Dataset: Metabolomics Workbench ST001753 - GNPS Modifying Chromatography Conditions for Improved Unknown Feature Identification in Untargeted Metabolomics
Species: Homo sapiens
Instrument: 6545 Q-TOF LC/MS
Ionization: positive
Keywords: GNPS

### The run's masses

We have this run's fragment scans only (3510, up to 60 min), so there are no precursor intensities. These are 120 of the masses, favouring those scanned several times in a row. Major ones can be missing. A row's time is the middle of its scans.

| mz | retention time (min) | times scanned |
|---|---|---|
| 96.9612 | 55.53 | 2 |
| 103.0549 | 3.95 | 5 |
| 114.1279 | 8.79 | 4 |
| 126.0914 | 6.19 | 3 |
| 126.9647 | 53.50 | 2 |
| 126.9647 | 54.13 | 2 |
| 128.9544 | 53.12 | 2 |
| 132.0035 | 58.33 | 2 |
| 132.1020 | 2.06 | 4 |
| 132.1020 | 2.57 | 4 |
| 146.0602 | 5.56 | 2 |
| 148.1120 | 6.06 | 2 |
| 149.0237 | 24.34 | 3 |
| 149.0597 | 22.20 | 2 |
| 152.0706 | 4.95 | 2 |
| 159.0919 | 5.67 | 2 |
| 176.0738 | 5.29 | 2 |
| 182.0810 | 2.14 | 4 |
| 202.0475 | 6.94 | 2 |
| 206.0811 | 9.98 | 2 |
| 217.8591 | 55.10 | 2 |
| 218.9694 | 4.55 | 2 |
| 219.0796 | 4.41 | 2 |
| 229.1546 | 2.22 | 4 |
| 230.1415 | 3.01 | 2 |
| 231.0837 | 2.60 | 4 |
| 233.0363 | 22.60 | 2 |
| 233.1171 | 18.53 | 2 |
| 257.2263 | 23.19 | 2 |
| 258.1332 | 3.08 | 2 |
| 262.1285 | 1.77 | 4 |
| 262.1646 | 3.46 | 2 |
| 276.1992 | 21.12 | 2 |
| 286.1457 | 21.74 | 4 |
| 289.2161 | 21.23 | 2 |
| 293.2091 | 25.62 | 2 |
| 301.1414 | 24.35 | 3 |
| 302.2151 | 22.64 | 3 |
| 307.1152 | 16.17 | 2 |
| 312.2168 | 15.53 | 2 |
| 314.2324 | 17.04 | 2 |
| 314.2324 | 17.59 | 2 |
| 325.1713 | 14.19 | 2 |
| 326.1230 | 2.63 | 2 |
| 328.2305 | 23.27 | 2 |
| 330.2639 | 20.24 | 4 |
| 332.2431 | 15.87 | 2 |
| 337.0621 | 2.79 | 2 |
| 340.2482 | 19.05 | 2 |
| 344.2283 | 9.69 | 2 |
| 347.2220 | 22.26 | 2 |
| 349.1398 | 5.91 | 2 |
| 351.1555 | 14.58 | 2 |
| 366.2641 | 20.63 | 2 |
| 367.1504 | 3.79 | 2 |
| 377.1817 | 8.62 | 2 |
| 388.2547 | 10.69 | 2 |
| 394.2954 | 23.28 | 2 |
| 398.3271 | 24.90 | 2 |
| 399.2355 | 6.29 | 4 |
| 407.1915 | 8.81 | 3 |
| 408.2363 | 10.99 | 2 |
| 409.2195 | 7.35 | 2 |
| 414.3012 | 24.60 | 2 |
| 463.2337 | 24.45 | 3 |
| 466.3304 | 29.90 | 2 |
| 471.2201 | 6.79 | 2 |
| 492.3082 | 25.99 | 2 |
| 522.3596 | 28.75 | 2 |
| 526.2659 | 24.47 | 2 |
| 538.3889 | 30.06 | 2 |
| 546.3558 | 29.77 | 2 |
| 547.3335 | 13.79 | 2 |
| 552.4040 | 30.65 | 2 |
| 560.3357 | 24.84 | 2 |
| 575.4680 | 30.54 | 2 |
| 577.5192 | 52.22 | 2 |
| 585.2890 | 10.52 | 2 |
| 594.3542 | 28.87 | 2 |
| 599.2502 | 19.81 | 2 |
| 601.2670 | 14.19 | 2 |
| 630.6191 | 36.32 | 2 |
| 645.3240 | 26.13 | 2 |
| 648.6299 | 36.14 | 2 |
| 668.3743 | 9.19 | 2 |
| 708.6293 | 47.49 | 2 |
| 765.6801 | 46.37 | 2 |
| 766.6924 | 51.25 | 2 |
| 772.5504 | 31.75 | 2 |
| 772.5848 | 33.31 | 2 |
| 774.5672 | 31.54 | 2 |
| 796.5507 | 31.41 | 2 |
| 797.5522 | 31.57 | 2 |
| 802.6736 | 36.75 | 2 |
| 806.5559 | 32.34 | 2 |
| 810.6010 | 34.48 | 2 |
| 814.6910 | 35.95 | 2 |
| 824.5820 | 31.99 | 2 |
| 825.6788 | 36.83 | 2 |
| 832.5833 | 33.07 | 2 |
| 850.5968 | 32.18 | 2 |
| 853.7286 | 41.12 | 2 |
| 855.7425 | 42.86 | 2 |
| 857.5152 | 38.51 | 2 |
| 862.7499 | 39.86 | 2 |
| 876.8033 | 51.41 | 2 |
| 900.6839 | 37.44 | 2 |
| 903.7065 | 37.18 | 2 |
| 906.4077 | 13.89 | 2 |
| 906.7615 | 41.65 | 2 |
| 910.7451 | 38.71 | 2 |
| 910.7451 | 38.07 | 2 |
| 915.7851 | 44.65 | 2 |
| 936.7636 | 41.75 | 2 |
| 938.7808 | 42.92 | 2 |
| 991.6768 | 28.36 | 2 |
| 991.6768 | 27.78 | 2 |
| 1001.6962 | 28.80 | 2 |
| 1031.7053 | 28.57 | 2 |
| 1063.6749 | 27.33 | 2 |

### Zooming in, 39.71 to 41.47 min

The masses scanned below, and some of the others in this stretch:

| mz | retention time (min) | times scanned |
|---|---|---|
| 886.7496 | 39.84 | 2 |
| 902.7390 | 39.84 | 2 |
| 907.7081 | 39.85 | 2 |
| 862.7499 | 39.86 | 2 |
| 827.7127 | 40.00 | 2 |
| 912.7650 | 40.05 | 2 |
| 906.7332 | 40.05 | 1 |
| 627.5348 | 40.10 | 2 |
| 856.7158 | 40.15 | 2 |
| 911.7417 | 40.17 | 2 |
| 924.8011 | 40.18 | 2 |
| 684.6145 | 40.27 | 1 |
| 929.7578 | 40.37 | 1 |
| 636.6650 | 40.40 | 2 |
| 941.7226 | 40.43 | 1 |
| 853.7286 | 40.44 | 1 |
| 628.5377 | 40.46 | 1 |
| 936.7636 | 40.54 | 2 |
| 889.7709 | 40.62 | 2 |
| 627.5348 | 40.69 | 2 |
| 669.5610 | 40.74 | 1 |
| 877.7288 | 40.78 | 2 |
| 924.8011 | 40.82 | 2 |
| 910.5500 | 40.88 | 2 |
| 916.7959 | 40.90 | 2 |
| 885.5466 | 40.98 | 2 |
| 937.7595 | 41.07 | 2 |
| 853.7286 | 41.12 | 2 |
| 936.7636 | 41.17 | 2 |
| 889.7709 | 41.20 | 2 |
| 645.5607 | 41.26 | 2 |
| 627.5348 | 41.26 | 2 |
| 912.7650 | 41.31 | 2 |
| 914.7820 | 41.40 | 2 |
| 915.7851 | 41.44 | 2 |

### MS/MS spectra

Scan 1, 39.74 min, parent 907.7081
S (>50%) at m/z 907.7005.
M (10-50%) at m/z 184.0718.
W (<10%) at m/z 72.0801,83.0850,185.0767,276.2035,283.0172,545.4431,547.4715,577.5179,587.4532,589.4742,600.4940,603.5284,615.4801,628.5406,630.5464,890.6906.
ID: By mass alone: 83.0850 C6H11+, 72.0801 C4H10N+.

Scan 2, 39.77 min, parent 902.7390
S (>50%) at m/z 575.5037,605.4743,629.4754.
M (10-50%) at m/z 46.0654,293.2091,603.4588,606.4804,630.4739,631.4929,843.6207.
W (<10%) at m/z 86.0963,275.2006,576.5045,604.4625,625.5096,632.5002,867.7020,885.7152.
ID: The ion is C55H100NO8+. (p = 0.99).
Fragment ions: 275.2006 C18H27O2+; 293.2091 C18H29O3+; 575.5037 C37H67O4+; 603.4588 C37H63O6+; 605.4743 C37H65O6+; 629.4754 C39H65O6+; 630.4739 C38H64NO6+; 631.4929 C39H67O6+; 867.7020 C55H95O7+ (H2O + NH3 lost); 885.7152 C55H97O8+ (NH3 lost)

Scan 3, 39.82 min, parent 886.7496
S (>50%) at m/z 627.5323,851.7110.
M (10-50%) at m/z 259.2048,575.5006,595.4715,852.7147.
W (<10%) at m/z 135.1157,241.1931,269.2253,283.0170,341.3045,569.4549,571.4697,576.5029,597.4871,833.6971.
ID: Ion formula probably C55H100NO7+.
Fragment ions: 241.1931 C18H25+; 259.2048 C18H27O+; 341.3045 C21H41O3+; 569.4549 C37H61O4+; 571.4697 C37H63O4+; 575.5006 C37H67O4+; 597.4871 C39H65O4+; 627.5323 C41H71O4+; 851.7110 C55H95O6+ (H2O + NH3 lost)

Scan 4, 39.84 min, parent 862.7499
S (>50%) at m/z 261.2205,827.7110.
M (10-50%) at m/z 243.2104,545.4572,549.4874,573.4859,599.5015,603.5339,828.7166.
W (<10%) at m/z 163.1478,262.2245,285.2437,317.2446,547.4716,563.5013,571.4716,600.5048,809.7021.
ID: Ion C53H100NO7+, likely [M+NH4]+ of C53H96O7; structure open. (p = 0.93).
Fragment ions: 163.1478 C12H19+; 243.2104 C18H27+; 261.2205 C18H29O+; 285.2437 C17H33O3+; 545.4572 C35H61O4+; 547.4716 C35H63O4+; 549.4874 C35H65O4+; 563.5013 C36H67O4+; 573.4859 C37H65O4+; 603.5339 C39H71O4+; 809.7021 C53H93O5+ (2 H2O + NH3 lost); 827.7110 C53H95O6+ (H2O + NH3 lost)

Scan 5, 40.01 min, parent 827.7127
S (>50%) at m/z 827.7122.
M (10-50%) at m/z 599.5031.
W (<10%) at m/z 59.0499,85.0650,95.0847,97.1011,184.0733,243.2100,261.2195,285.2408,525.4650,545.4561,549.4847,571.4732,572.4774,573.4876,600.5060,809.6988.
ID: Neutral losses: H2O to 809.6988. By mass alone: 97.1011 C7H13+, 95.0847 C7H11+, 85.0650 C5H9O+, 59.0499 C3H7O+.

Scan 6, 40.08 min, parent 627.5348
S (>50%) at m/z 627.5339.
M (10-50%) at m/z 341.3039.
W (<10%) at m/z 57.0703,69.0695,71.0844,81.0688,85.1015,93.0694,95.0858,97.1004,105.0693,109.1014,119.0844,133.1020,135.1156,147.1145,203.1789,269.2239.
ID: Ion formula probably C41H71O4+.
Fragment ions: 57.0703 C4H9+; 69.0695 C5H9+; 71.0844 C5H11+; 81.0688 C6H9+; 85.1015 C6H13+; 93.0694 C7H9+; 95.0858 C7H11+; 97.1004 C7H13+; 105.0693 C8H9+; 109.1014 C8H13+; 119.0844 C9H11+; 133.1020 C10H13+; 135.1156 C10H15+; 203.1789 C15H23+; 341.3039 C21H41O3+; 627.5339 C41H71O4+ precursor

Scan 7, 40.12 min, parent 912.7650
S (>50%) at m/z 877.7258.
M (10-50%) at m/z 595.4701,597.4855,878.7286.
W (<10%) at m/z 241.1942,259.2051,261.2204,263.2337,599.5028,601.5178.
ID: C57H98O7, [M+NH4]+: TG 54:6;O or an isomer (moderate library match).
Fragment ions: 241.1942 C18H25+; 259.2051 C18H27O+; 261.2204 C18H29O+; 595.4701 C39H63O4+; 597.4855 C39H65O4+; 599.5028 C39H67O4+; 601.5178 C39H69O4+; 877.7258 C57H97O6+ (H2O + NH3 lost)

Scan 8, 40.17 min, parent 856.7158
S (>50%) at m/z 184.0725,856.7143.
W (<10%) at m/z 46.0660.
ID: Level 3: PC O-42:2 | C50H98NO7P | [M+H]+.
Fragment ions: 184.0725 C5H15NO4P+; 856.7143 C50H99NO7P+ precursor

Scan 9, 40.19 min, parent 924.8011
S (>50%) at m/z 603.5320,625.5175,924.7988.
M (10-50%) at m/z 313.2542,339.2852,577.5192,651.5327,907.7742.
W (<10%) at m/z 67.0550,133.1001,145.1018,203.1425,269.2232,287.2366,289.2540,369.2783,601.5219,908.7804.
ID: triacylglycerol; TG 56:6; C59H102O6; [M+NH4]+. Only the total of carbons and double bonds is known.
Fragment ions: 67.0550 C5H7+; 133.1001 C10H13+; 145.1018 C11H13+; 203.1425 C14H19O+; 287.2366 C20H31O+; 369.2783 C25H37O2+; 577.5192 C37H69O4+; 601.5219 C39H69O4+; 603.5320 C39H71O4+; 625.5175 C41H69O4+; 651.5327 C43H71O4+; 907.7742 C59H103O6+ (NH3 lost); 924.7988 C59H106NO6+ precursor

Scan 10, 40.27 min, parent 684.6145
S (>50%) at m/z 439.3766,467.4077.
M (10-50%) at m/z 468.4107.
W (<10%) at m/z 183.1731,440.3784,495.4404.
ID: Level 3: TG 38:0 | C41H78O6 | [M+NH4]+.
Fragment ions: 439.3766 C27H51O4+; 467.4077 C29H55O4+

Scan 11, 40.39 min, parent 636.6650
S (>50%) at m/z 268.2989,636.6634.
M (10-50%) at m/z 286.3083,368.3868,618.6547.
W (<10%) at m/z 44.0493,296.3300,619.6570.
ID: [M+H]+ of C42H85NO2; a weak lead is N-[(2S,3R)-3-hydroxyoctadecan-2-yl]tetracosanamide, CCCCCCCCCCCCCCCCCCCCCCCC(=O)NC(C)C(O)CCCCCCCCCCCCCCC or something close to it. (p = 0.52).
Fragment ions: 268.2989 C18H38N+; 286.3083 C18H40NO+; 368.3868 C24H50NO+; 618.6547 C42H84NO+ (H2O lost); 636.6634 C42H86NO2+ precursor

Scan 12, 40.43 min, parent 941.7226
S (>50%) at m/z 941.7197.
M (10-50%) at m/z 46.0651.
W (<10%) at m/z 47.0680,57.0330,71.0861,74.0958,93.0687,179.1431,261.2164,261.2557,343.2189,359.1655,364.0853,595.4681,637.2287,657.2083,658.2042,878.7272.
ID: By mass alone: 74.0958 C4H12N+, 71.0861 C5H11+, 57.0330 C3H5O+, 46.0651 C2H8N+.

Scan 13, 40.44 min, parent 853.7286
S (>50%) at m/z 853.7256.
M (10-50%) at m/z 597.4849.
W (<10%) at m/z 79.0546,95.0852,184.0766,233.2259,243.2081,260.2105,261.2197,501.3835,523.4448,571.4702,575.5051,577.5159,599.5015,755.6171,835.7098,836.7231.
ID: Ion C55H97O6+, likely [M+H]+ of C55H96O6; structure open. (p = 0.84).
Fragment ions: 79.0546 C6H7+; 95.0852 C7H11+; 233.2259 C17H29+; 261.2197 C18H29O+; 571.4702 C37H63O4+; 575.5051 C37H67O4+; 577.5159 C37H69O4+; 597.4849 C39H65O4+; 599.5015 C39H67O4+; 755.6171 C48H83O6+ (C7H14 lost); 836.7231 C55H96O5+•; 853.7256 C55H97O6+ precursor

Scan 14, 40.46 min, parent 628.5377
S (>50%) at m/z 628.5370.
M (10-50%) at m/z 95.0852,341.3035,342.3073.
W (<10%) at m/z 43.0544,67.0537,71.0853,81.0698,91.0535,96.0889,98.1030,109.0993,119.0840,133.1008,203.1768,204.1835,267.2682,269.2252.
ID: By mass alone: 133.1008 C10H13+, 95.0852 C7H11+, 91.0535 C7H7+, 81.0698 C6H9+, 71.0853 C5H11+, 67.0537 C5H7+, 43.0544 C3H7+.

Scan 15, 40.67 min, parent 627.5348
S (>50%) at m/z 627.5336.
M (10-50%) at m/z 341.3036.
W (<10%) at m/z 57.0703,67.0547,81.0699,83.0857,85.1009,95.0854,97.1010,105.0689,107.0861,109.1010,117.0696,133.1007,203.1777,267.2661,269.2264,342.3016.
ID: Ion formula probably C41H71O4+. (p = 0.52).
Fragment ions: 57.0703 C4H9+; 67.0547 C5H7+; 81.0699 C6H9+; 83.0857 C6H11+; 85.1009 C6H13+; 95.0854 C7H11+; 97.1010 C7H13+; 105.0689 C8H9+; 107.0861 C8H11+; 109.1010 C8H13+; 117.0696 C9H9+; 133.1007 C10H13+; 267.2661 C18H35O+; 269.2264 C20H29+; 341.3036 C21H41O3+; 627.5336 C41H71O4+ precursor

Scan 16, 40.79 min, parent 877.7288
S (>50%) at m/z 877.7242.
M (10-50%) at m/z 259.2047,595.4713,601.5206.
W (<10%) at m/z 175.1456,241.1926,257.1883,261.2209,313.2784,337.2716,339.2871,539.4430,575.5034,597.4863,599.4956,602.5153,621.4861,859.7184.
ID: Ion C57H97O6+, likely [M+H]+ of C57H96O6; structure open. (p = 0.92).
Fragment ions: 257.1883 C18H25O+; 259.2047 C18H27O+; 261.2209 C18H29O+; 337.2716 C21H37O3+; 339.2871 C21H39O3+; 539.4430 C36H59O3+; 575.5034 C37H67O4+; 595.4713 C39H63O4+; 597.4863 C39H65O4+; 601.5206 C39H69O4+; 621.4861 C41H65O4+; 859.7184 C57H95O5+ (H2O lost); 877.7242 C57H97O6+ precursor

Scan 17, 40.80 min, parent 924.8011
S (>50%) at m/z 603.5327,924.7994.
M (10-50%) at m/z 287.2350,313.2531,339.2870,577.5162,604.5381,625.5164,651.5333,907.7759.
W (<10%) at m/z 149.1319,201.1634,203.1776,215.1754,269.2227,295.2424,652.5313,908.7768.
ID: Level 3: TG 56:6 | C59H102O6 | [M+NH4]+.
Fragment ions: 149.1319 C11H17+; 201.1634 C15H21+; 287.2350 C20H31O+; 295.2424 C22H31+; 313.2531 C22H33O+; 339.2870 C21H39O3+; 577.5162 C37H69O4+; 603.5327 C39H71O4+; 625.5164 C41H69O4+; 651.5333 C43H71O4+; 652.5313 C42H70NO4+; 907.7759 C59H103O6+ (NH3 lost); 924.7994 C59H106NO6+ precursor

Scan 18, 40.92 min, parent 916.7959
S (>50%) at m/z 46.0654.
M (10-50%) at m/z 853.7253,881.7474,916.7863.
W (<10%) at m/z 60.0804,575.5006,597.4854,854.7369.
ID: Ion formula probably C57H106NO7+. The call may need more than this one scan. (p = 0.62).
Fragment ions: 575.5006 C37H67O4+; 853.7253 C55H97O6+; 916.7863 C57H106NO7+ precursor

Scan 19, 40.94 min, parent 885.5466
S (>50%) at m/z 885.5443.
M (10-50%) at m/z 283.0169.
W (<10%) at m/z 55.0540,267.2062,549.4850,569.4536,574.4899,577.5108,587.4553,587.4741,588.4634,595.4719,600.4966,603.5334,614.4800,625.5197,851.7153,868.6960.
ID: Ion C45H83NaO13P+, likely [M+Na]+ of C45H83O13P; structure open. (p = 0.79).
Fragment ions: 55.0540 C4H7+; 283.0169 C6H13NaO9P+; 587.4741 C32H69NaO5P+; 625.5197 C41H69O4+; 885.5443 C45H83NaO13P+ precursor

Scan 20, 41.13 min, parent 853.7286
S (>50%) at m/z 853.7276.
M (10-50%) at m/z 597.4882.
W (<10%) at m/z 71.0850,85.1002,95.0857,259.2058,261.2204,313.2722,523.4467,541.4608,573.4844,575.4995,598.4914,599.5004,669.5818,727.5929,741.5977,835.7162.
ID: Neutral losses: H2O to 835.7162. By mass alone: 95.0857 C7H11+, 71.0850 C5H11+.

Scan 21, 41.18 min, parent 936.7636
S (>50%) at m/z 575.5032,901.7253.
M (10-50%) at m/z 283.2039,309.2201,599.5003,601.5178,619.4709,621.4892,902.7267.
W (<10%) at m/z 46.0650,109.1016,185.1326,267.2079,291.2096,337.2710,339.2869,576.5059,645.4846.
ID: Neutral losses: H2O + NH3 to 901.7253. By mass alone: 109.1016 C8H13+, 46.0650 C2H8N+.

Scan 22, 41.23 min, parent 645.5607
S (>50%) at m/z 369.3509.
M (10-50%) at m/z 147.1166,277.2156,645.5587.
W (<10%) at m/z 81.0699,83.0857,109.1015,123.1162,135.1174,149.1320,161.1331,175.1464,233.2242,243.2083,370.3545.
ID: Tentatively the lipid CE 18:4 (C45H72O2, [M+H]+). (p = 0.64).
Fragment ions: 81.0699 C6H9+; 109.1015 C8H13+; 135.1174 C10H15+; 147.1166 C11H15+; 149.1320 C11H17+; 161.1331 C12H17+; 277.2156 C18H29O2+; 369.3509 C27H45+; 645.5587 C45H73O2+ precursor

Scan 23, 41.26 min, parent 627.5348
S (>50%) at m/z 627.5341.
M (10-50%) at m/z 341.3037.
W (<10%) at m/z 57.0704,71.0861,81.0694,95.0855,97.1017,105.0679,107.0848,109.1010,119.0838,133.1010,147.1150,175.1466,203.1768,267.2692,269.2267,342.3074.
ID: Ion formula probably C41H71O4+. (p = 0.52).
Fragment ions: 57.0704 C4H9+; 71.0861 C5H11+; 81.0694 C6H9+; 95.0855 C7H11+; 97.1017 C7H13+; 107.0848 C8H11+; 109.1010 C8H13+; 133.1010 C10H13+; 267.2692 C18H35O+; 269.2267 C20H29+; 341.3037 C21H41O3+; 627.5341 C41H71O4+ precursor

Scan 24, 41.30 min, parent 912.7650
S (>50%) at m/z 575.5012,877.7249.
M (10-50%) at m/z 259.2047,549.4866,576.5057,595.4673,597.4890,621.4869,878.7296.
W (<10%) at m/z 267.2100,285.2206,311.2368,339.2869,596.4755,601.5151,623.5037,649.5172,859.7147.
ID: Ion formula probably C57H102NO7+.
Fragment ions: 259.2047 C18H27O+; 285.2206 C20H29O+; 311.2368 C22H31O+; 549.4866 C35H65O4+; 575.5012 C37H67O4+; 595.4673 C39H63O4+; 597.4890 C39H65O4+; 601.5151 C39H69O4+; 623.5037 C41H67O4+; 877.7249 C57H97O6+ (H2O + NH3 lost)

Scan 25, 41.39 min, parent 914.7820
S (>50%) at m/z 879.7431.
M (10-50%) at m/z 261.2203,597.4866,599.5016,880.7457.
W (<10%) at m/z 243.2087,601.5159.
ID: Ion formula probably C57H104NO7+.
Fragment ions: 261.2203 C18H29O+; 597.4866 C39H65O4+; 599.5016 C39H67O4+; 601.5159 C39H69O4+; 879.7431 C57H99O6+ (H2O + NH3 lost)

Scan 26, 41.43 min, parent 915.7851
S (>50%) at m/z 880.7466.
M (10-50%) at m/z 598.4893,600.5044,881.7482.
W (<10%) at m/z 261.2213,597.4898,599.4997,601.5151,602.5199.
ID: Ion formula probably C57H104NO7+.

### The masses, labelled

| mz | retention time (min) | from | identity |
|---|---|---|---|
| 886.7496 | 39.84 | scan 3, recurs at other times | tentatively C55H100NO7+ (perhaps background, or a peak's tail) |
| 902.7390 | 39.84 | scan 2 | C55H100NO8+ |
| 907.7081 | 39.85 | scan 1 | unknown |
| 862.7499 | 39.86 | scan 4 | probably C53H96O7 [M+NH4]+ |
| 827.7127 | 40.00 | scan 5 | unknown |
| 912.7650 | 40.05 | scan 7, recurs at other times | tentatively TG 54:6;O or an isomer, C57H98O7 [M+NH4]+ (perhaps background, or a peak's tail) |
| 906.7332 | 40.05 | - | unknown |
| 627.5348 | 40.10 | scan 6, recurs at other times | tentatively C41H71O4+ (perhaps background, or a peak's tail) |
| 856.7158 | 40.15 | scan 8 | PC O-42:2, C50H98NO7P [M+H]+ |
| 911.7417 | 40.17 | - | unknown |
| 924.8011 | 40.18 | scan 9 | TG 56:6, C59H102O6 [M+NH4]+ |
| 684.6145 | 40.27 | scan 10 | TG 38:0, C41H78O6 [M+NH4]+ |
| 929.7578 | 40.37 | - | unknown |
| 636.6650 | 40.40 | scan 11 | tentatively N-[(2S,3R)-3-hydroxyoctadecan-2-yl]tetracosanamide or an isomer, C42H85NO2 [M+H]+ |
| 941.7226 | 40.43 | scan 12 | unknown |
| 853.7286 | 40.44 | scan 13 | probably C55H96O6 [M+H]+ |
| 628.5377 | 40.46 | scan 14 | unknown |
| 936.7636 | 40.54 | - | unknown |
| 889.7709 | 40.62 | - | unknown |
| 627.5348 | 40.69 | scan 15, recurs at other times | tentatively C41H71O4+ (perhaps background, or a peak's tail) |
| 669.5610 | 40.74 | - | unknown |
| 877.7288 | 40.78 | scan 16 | probably C57H96O6 [M+H]+ |
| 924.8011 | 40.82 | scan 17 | TG 56:6, C59H102O6 [M+NH4]+ |
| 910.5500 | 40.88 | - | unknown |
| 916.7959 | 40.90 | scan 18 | tentatively C57H106NO7+ |
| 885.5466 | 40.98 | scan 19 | probably C45H83O13P [M+Na]+ |
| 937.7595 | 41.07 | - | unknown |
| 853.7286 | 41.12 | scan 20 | unknown |
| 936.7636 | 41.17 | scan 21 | unknown |
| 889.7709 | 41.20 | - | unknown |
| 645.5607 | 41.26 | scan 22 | tentatively CE 18:4, C45H72O2 [M+H]+ |
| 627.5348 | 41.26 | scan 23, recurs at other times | tentatively C41H71O4+ (perhaps background, or a peak's tail) |
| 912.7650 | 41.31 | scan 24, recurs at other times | tentatively C57H102NO7+ (perhaps background, or a peak's tail) |
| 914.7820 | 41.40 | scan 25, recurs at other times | tentatively C57H104NO7+ (perhaps background, or a peak's tail) |
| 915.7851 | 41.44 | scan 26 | perhaps an isotope peak of C57H104NO7+ |